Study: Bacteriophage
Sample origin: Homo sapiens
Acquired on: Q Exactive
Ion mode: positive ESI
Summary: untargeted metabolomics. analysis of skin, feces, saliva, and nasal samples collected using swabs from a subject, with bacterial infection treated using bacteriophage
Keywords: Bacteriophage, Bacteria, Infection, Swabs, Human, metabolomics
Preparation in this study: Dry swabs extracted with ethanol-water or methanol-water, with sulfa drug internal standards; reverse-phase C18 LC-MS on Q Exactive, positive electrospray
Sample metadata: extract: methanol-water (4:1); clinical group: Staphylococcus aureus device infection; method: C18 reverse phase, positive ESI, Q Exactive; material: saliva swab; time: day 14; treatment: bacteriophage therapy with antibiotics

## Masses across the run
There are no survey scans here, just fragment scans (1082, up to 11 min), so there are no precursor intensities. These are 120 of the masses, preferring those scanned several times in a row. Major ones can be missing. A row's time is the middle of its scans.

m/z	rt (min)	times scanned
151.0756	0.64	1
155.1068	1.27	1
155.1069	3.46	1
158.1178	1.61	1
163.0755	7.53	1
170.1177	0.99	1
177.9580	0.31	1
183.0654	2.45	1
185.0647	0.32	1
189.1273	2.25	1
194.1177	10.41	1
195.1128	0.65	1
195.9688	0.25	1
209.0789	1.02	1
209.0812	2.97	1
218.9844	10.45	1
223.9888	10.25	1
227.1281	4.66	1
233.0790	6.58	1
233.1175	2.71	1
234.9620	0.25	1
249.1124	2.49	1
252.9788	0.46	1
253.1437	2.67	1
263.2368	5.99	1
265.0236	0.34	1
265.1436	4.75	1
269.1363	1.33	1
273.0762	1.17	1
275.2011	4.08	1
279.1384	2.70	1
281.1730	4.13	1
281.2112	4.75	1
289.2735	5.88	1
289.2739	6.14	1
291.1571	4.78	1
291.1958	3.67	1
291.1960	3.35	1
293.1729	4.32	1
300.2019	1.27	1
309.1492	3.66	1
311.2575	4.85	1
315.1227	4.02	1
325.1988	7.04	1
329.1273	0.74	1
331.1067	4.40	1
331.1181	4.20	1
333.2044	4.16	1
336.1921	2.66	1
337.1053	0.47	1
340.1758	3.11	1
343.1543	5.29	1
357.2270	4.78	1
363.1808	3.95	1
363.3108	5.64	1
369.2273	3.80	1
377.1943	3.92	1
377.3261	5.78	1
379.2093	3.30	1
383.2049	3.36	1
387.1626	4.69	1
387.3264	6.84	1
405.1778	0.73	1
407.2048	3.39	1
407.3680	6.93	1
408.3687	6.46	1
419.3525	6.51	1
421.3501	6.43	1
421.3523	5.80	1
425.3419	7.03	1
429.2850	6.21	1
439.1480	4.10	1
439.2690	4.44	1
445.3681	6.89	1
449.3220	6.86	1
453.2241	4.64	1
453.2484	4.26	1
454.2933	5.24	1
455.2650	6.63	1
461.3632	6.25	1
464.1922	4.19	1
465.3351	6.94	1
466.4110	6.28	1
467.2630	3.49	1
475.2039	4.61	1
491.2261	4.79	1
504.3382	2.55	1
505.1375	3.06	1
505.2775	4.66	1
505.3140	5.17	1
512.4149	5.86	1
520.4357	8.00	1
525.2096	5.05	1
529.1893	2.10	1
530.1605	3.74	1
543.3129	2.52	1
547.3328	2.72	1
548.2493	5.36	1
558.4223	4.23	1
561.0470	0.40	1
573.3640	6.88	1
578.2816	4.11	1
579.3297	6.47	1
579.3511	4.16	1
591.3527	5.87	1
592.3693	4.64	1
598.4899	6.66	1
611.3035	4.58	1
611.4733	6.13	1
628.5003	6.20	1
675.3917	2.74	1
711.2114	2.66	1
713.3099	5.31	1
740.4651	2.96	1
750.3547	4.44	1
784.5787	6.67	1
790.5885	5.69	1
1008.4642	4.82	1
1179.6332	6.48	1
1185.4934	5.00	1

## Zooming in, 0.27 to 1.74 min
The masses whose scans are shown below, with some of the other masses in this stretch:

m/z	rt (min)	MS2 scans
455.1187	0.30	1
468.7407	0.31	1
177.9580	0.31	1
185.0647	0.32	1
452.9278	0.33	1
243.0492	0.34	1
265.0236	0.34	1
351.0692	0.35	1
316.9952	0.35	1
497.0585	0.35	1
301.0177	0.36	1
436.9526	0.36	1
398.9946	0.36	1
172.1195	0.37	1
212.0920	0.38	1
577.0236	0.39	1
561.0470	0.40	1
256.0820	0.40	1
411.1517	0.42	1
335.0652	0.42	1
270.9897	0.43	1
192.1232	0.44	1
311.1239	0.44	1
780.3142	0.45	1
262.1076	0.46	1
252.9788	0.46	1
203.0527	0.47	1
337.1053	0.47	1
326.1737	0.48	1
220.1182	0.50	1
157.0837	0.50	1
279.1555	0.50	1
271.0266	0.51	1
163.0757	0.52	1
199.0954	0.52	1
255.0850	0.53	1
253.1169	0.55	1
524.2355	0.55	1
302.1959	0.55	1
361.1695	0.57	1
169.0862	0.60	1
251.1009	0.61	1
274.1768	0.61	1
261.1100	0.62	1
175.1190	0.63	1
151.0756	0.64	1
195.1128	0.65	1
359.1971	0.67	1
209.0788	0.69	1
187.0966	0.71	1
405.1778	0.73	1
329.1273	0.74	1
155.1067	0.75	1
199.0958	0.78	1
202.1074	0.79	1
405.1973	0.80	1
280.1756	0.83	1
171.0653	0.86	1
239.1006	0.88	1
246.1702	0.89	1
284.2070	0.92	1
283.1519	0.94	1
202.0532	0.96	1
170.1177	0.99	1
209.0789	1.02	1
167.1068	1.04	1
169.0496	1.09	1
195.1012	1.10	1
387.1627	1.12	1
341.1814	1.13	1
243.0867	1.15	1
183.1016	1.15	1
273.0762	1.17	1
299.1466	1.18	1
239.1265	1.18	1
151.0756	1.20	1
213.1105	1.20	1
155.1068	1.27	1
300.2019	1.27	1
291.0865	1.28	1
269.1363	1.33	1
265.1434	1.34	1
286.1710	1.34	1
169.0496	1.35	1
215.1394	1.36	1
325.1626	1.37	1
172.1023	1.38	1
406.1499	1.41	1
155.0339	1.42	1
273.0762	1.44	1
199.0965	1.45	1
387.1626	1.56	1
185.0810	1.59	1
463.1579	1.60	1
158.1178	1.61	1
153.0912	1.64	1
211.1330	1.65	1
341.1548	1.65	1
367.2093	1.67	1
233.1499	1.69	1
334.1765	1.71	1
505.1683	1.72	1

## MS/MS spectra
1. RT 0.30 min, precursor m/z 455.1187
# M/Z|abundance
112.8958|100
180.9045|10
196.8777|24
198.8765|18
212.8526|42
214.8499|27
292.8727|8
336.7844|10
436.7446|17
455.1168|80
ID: Ion formula probably C17H28KN4O4S2+. This ion alone may not settle the call. Much of the strong signal is not assigned to this ion.

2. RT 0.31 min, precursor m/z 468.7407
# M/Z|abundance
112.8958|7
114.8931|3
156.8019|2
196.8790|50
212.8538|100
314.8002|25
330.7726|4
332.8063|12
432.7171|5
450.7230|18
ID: Likely inorganic or metal-containing ion. (p = 0.80)

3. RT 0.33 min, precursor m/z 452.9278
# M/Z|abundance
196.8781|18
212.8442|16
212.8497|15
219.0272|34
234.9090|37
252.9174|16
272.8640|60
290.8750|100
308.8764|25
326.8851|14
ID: Likely inorganic or metal-containing ion. (p = 0.80)

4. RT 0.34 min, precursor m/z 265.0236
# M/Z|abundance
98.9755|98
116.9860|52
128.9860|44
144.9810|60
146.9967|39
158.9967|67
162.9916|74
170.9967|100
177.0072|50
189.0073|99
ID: Reads as calcium adduct ion (CaC7H13O8+). (p = 0.97)

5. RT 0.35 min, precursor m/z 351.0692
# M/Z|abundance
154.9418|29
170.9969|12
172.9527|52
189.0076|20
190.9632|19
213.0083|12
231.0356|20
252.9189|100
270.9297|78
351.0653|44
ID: Likely inorganic or metal-containing ion. This scan alone may not settle the call. (p = 0.78)

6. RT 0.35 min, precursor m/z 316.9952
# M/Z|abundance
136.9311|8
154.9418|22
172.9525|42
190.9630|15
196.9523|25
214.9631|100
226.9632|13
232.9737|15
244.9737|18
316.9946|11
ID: Likely inorganic or metal-containing ion. (p = 0.80)

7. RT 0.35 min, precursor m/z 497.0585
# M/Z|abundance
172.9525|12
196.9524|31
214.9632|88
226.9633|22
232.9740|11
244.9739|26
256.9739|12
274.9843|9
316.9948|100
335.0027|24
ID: Likely inorganic or metal-containing ion. (p = 0.80)

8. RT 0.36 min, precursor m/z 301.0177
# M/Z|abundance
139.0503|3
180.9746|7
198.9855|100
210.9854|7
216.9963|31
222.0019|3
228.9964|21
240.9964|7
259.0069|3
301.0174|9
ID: Likely inorganic or metal-containing ion. This scan alone may not settle the call. (p = 0.60)

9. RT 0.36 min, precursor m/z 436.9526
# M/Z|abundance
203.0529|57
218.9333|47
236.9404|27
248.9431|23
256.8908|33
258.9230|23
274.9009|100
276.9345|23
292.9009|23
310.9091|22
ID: Likely inorganic or metal-containing ion. (p = 0.80)

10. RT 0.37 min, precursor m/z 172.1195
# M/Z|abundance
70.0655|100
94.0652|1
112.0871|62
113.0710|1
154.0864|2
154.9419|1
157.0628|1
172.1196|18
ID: C6H14N5O+; most likely C6H13N5O as [M+H]+. No structure assigned. (p = 0.87).
Peaks:
  172.1196 C6H14N5O+ precursor
  112.0871 C5H10N3+ loss of CH4N2O
  70.0655 C4H8N+

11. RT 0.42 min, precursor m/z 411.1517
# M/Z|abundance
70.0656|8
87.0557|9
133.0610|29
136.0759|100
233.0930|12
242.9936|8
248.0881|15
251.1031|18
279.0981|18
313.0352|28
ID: Tentatively Tyr-Asp-Asn, NC(=O)CC(NC(=O)C(CC(=O)O)NC(=O)C(N)Cc1ccc(O)cc1)C(=O)O or a related isomer (C17H22N4O8, [M+H]+). (p = 0.67). Likely class: Polypeptides.
Peaks:
  279.0981 C13H15N2O5+
  251.1031 C12H15N2O4+
  248.0881 C8H14N3O6+
  233.0930 C12H13N2O3+
  136.0759 C8H10NO+
  133.0610 C4H9N2O3+
  87.0557 C3H7N2O+
  70.0656 C4H8N+

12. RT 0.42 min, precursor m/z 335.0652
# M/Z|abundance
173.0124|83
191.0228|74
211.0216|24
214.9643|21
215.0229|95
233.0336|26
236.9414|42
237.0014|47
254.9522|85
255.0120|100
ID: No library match. Formula: undetermined. Precursor loses C6H10O5 to 173.0124.

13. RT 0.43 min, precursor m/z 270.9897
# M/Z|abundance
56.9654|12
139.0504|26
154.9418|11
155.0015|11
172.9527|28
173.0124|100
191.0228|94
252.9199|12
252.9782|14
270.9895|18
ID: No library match. Formula: undetermined. Precursor loses H2O to 252.9782, HPO3 to 191.0228, H3PO4 to 173.0124.

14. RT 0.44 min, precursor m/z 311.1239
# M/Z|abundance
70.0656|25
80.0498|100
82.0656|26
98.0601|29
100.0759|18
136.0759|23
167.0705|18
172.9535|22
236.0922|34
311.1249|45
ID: Ion formula probably C14H19N2O6+. (p = 0.69).
Peaks:
  311.1249 C14H19N2O6+ precursor
  236.0922 C12H14NO4+ loss of C2H5NO2
  167.0705 C9H11O3+
  136.0759 C8H10NO+
  100.0759 C5H10NO+
  98.0601 C5H8NO+
  82.0656 C5H8N+
  80.0498 C5H6N+
  70.0656 C4H8N+

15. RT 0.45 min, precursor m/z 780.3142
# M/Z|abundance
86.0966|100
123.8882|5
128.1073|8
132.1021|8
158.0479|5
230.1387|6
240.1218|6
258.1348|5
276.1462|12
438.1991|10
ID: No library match. Formula: undetermined. By mass alone: 132.1021 C6H14NO2+, 128.1073 C7H14NO+, 86.0966 C5H12N+. Commonly read as 86.0966 (leucine or isoleucine immonium), though other structures fit.

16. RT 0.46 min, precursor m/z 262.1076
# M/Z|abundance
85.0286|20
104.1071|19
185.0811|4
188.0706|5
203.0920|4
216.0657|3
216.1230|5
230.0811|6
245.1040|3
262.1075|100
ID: Composition C14H16NO4+; not identified further. (p = 0.92).
Peaks:
  262.1075 C14H16NO4+ precursor
  230.0811 C13H12NO3+ loss of CH4O
  216.0657 C12H10NO3+ loss of C2H6O
  188.0706 C11H10NO2+ loss of C3H6O2
  185.0811 C9H13O4+ loss of C5H3N
  85.0286 C4H5O2+

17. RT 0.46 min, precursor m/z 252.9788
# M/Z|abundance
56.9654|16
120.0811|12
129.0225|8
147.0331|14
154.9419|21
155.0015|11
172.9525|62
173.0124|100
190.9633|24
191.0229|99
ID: Likely metal adduct ion. (p = 0.63)

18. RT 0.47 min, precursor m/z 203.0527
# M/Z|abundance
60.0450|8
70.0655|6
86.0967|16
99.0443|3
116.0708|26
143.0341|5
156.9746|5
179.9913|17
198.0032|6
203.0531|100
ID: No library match. Formula: undetermined. By mass alone: 60.0450 C2H6NO+.

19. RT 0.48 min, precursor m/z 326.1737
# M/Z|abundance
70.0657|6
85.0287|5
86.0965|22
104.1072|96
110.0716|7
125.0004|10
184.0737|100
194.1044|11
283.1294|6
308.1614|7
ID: C13H29NO6P+; most likely C13H28NO6P as [M+H]+. No structure assigned. (p = 0.75).
Peaks:
  184.0737 C5H15NO4P+
  125.0004 C2H6O4P+
  104.1072 C5H14NO+
  86.0965 C5H12N+
  85.0287 C4H5O2+
  70.0657 C4H8N+

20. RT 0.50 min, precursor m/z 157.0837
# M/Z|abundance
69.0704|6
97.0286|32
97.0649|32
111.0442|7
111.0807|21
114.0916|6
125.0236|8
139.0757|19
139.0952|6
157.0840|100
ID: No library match. Formula: undetermined. By mass alone: 111.0442 C6H7O2+, 97.0286 C5H5O2+.

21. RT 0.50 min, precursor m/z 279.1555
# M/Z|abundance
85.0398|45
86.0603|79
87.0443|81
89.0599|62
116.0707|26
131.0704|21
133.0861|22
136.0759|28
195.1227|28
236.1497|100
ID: Ion formula probably C11H23N2O6+. (p = 0.82). Likely class: Carboxylic acids and derivatives.
Peaks:
  236.1497 C10H22NO5+ loss of HNCO
  195.1227 C8H19O5+ loss of C3H4N2O
  136.0759 C8H10NO+
  133.0861 C6H13O3+
  131.0704 C6H11O3+
  116.0707 C5H10NO2+
  89.0599 C4H9O2+
  87.0443 C4H7O2+
  86.0603 C4H8NO+
  85.0398 C3H5N2O+

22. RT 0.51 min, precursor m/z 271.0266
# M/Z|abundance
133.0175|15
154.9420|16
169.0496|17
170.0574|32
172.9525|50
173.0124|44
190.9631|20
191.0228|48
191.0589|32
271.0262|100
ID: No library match. Formula: undetermined. By mass alone: 169.0496 C8H9O4+.

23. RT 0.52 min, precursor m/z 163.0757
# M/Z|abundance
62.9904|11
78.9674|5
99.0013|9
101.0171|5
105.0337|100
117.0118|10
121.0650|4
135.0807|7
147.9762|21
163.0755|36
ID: C10H11O2+; most likely C10H10O2 as [M+H]+. No structure assigned. (p = 0.85).
Peaks:
  163.0755 C10H11O2+ precursor
  135.0807 C9H11O+ loss of CO
  121.0650 C8H9O+ loss of C2H2O
  105.0337 C7H5O+ loss of C3H6O
Possible structures for C10H10O2 [M+H]+ (probability):
  Allyl benzoate, C=CCOC(=O)c1ccccc1 (25%)
  Benzoylacetone, CC(=O)CC(=O)c1ccccc1 (16%)
  1-(7-methoxycyclohepta-1,3,4,6-tetraen-1-yl)ethanone, COC1=CC=C=CC=C1C(C)=O (15%)
  3-hydroxy-1-phenylbut-3-en-1-one, C=C(O)CC(=O)c1ccccc1 (9%)
  none of these (35%)

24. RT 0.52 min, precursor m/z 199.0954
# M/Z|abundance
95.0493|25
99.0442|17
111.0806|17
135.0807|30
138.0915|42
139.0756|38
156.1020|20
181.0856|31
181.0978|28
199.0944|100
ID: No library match. Formula: undetermined. Precursor loses H2O to 181.0856. By mass alone: 139.0756 C8H11O2+, 138.0915 C8H12NO+, 135.0807 C9H11O+, 111.0806 C7H11O+, 99.0442 C5H7O2+, 95.0493 C6H7O+.

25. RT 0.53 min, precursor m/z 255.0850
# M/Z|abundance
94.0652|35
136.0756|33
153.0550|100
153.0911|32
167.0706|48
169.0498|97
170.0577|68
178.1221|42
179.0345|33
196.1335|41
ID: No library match. Formula: undetermined. By mass alone: 169.0498 C8H9O4+, 167.0706 C9H11O3+, 153.0550 C8H9O3+, 136.0756 C8H10NO+, 94.0652 C6H8N+. Commonly read as 136.0756 (tyrosine immonium), though other structures fit.

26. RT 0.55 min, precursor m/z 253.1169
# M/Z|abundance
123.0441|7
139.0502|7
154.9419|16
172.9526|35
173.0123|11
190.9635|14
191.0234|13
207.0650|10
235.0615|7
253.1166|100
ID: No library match. Formula: undetermined. By mass alone: 139.0502 C6H7N2O2+, 123.0441 C7H7O2+.

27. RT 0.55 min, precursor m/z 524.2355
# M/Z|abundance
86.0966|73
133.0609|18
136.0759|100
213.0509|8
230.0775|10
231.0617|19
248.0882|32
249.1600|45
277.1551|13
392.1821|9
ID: C23H34N5O9+; most likely C23H33N5O9 as [M+H]+. No structure assigned. (p = 0.98). Likely class: Polypeptides.
Peaks:
  392.1821 C19H26N3O6+
  277.1551 C15H21N2O3+
  249.1600 C14H21N2O2+
  248.0882 C8H14N3O6+
  231.0617 C8H11N2O6+
  230.0775 C8H12N3O5+
  213.0509 C8H9N2O5+
  136.0759 C8H10NO+
  133.0609 C4H9N2O3+
  86.0966 C5H12N+

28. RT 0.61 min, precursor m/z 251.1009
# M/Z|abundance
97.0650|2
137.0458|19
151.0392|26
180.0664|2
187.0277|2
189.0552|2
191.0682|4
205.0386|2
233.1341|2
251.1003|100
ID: Composition C10H16N2NaO4+; not identified further. This ion alone may not settle the call. (p = 0.95).
Peaks:
  251.1003 C10H16N2NaO4+ precursor
  191.0682 C9H12NaO3+ loss of CH4N2O
  180.0664 C9H10NO3+
  151.0392 C8H7O3+
  97.0650 C6H9O+

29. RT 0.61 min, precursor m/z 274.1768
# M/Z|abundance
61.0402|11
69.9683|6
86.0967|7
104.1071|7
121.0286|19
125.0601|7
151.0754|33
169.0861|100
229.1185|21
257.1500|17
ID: Ion C12H24N3O4+; neutral C12H23N3O4, RDBE 3; structure open.
Peaks:
  257.1500 C12H21N2O4+ loss of NH3
  229.1185 C10H17N2O4+ loss of C2H7N
  169.0861 C9H13O3+
  151.0754 C9H11O2+
  125.0601 C7H9O2+
  121.0286 C7H5O2+
  104.1071 C5H14NO+
  86.0967 C5H12N+

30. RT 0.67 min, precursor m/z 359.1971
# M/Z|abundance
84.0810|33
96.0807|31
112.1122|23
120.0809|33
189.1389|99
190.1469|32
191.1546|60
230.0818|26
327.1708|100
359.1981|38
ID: C20H27N2O4+; most likely C20H26N2O4 as [M+H]+. No structure assigned. (p = 0.70).
Peaks:
  359.1981 C20H27N2O4+ precursor
  327.1708 C19H23N2O3+ loss of CH4O
  230.0818 C13H12NO3+
  191.1546 C12H19N2+
  190.1469 C12H18N2+•
  189.1389 C12H17N2+
  120.0809 C8H10N+
  112.1122 C7H14N+
  96.0807 C6H10N+
  84.0810 C5H10N+

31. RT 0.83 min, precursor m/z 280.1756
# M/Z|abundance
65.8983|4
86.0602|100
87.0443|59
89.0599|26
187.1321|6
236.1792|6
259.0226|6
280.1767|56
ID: C12H26NO6+; most likely C12H25NO6 as [M+H]+. No structure assigned. (p = 0.95).
Peaks:
  280.1767 C12H26NO6+ precursor
  89.0599 C4H9O2+
  87.0443 C4H7O2+
  86.0602 C4H8NO+
Possible structures for C12H25NO6 [M+H]+ (probability):
  NCCCC(=O)OCCOCCOCCOCCO (36%)
  CC(=O)NCCOCCOCCOCCOCCO (in silico) (8%)
  4-[2-[2-[2-(2-hydroxyethoxy)ethoxy]ethoxy]ethoxy]butanamide, NC(=O)CCCOCCOCCOCCOCCO (5%)
  none of these (51%)

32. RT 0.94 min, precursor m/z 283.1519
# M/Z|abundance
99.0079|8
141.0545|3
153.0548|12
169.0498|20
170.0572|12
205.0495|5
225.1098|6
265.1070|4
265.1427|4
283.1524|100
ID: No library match. Formula: undetermined. By mass alone: 141.0545 C7H9O3+.

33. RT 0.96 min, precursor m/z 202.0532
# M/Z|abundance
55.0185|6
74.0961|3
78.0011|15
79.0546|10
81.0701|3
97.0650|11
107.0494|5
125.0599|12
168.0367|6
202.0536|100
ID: Ion formula probably C8H12NO3S+. (p = 0.83).
Peaks:
  202.0536 C8H12NO3S+ precursor
  125.0599 C7H9O2+ loss of CH3NOS
  107.0494 C7H7O+ loss of CH5NO2S
  97.0650 C6H9O+
  81.0701 C6H9+
  79.0546 C6H7+
  78.0011 CH4NOS+
  55.0185 C3H3O+

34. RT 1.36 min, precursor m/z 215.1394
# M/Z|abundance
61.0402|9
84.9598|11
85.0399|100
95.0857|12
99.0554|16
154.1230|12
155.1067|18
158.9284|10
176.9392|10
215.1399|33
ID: C10H19N2O3+; most likely C10H18N2O3 as [M+H]+. No structure assigned. (p = 0.95).
Peaks:
  215.1399 C10H19N2O3+ precursor
  155.1067 C9H15O2+ loss of CH4N2O
  154.1230 C9H16NO+ loss of CH3NO2
  99.0554 C4H7N2O+
  95.0857 C7H11+
  85.0399 C3H5N2O+
Possible structures for C10H18N2O3 [M+H]+ (probability):
  Dethiobiotin, CC1NC(=O)NC1CCCCCC(=O)O (38%)
  none of these (62%)

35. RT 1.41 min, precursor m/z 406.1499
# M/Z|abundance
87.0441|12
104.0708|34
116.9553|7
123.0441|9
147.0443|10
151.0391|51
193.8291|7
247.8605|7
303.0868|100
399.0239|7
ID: Composition C20H24NO8+; not identified further. (p = 0.99). Likely class: Flavonoids.
Peaks:
  303.0868 C16H15O6+
  151.0391 C8H7O3+
  147.0443 C9H7O2+
  123.0441 C7H7O2+
  104.0708 C4H10NO2+
  87.0441 C4H7O2+

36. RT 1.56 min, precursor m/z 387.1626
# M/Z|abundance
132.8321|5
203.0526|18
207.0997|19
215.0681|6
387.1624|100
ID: Ion formula probably C16H28NaO9+. (p = 0.88).
Peaks:
  387.1624 C16H28NaO9+ precursor
  207.0997 C10H16NaO3+
  203.0526 C6H12NaO6+

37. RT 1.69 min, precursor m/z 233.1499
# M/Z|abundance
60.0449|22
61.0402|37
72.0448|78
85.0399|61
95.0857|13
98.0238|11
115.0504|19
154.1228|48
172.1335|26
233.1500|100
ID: Composition C10H21N2O4+; not identified further. (p = 0.99).
Peaks:
  233.1500 C10H21N2O4+ precursor
  172.1335 C9H18NO2+ loss of CH3NO2
  154.1228 C9H16NO+ loss of CH5NO3
  115.0504 C4H7N2O2+
  98.0238 C4H4NO2+
  95.0857 C7H11+
  85.0399 C3H5N2O+
  72.0448 C3H6NO+
  60.0449 C2H6NO+

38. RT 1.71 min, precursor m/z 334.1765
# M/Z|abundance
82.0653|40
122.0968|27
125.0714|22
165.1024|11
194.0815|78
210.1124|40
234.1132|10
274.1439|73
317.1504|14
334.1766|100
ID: Composition C17H24N3O4+; not identified further. (p = 0.98).
Peaks:
  334.1766 C17H24N3O4+ precursor
  317.1504 C17H21N2O4+ loss of NH3
  274.1439 C16H20NO3+ loss of CH4N2O
  234.1132 C13H16NO3+
  210.1124 C11H16NO3+
  194.0815 C10H12NO3+
  165.1024 C9H13N2O+
  125.0714 C6H9N2O+
  122.0968 C8H12N+
  82.0653 C5H8N+

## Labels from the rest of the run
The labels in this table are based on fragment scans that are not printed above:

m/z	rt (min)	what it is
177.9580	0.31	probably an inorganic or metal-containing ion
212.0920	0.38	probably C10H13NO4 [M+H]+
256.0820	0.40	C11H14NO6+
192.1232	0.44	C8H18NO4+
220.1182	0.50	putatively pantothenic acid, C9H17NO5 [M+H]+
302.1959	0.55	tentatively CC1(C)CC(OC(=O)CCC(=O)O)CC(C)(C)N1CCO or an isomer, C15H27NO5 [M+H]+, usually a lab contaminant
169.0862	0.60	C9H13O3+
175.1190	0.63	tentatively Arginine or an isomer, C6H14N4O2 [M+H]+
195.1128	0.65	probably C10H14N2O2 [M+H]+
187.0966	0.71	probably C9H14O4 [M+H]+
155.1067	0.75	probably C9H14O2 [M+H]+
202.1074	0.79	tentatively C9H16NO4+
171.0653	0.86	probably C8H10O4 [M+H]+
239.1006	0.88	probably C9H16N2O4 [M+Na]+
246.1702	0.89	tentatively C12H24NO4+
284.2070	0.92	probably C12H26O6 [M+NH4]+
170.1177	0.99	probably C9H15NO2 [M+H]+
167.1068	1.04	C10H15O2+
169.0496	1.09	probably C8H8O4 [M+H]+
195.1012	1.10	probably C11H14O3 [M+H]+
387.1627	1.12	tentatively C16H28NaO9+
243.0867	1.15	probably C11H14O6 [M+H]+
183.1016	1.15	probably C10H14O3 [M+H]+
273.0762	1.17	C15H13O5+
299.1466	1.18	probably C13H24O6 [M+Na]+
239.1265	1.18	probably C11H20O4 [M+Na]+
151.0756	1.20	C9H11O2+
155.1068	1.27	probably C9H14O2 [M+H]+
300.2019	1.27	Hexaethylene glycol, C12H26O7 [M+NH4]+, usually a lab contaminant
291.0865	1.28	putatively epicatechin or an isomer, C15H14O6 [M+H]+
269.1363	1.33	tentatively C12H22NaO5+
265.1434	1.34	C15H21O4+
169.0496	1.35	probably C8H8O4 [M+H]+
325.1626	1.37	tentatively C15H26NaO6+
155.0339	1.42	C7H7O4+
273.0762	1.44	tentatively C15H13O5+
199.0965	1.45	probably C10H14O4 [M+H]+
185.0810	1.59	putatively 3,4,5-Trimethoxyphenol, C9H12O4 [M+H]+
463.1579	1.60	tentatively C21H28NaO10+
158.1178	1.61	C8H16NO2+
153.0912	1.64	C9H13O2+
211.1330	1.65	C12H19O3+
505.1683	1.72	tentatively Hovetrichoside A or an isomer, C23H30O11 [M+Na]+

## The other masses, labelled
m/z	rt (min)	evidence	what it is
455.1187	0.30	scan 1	tentatively C17H28KN4O4S2+ (the spectrum may be mixed)
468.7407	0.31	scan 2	probably an inorganic or metal-containing ion
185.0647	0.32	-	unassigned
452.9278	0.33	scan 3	probably an inorganic or metal-containing ion
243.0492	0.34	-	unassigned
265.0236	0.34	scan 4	probably a calcium adduct ion
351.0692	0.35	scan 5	probably an inorganic or metal-containing ion
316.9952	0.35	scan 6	probably an inorganic or metal-containing ion
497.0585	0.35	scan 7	probably an inorganic or metal-containing ion
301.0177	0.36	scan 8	probably an inorganic or metal-containing ion
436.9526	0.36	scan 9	probably an inorganic or metal-containing ion
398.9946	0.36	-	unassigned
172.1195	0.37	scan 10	probably C6H13N5O [M+H]+
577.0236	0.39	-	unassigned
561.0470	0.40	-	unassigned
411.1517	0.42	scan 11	tentatively Tyr-Asp-Asn or an isomer, C17H22N4O8 [M+H]+
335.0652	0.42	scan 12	unassigned
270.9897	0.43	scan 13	unassigned
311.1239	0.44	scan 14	tentatively C14H19N2O6+
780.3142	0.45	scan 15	unassigned
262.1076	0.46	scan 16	C14H16NO4+
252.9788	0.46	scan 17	probably a metal adduct ion
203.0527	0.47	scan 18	unassigned
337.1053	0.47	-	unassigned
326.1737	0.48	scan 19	probably C13H28NO6P [M+H]+
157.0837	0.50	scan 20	unassigned
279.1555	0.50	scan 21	tentatively C11H23N2O6+
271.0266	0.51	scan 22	unassigned
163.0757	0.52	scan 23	probably C10H10O2 [M+H]+
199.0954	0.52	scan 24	unassigned
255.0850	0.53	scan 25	unassigned
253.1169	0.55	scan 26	unassigned
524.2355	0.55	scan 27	probably C23H33N5O9 [M+H]+
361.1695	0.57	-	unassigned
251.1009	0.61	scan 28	probably C10H16N2NaO4+
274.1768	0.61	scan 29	C12H24N3O4+
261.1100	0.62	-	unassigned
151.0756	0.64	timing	probably [M+H-2H2O]+ of the molecule that gives 187.0966 (C9H14O4)
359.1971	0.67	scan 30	probably C20H26N2O4 [M+H]+
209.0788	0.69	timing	probably [M+Na]+ of the molecule that gives 187.0966 (C9H14O4)
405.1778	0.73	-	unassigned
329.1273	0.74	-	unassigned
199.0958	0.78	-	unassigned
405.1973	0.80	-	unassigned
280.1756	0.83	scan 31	probably C12H25NO6 [M+H]+
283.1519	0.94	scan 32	unassigned
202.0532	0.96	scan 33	tentatively C8H12NO3S+
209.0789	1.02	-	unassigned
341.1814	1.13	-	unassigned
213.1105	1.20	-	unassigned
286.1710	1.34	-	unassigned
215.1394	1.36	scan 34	probably C10H18N2O3 [M+H]+
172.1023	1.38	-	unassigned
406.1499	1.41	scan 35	C20H24NO8+
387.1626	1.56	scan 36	tentatively C16H28NaO9+
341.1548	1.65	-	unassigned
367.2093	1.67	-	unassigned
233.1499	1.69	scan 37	C10H21N2O4+
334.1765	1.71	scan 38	C17H24N3O4+

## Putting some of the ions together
- At 0.71 min, 3 masses probably come from one molecule, C9H14O4: 187.0966 [M+H]+, 209.0788 [M+Na]+ and 151.0756 [M+H-2H2O]+.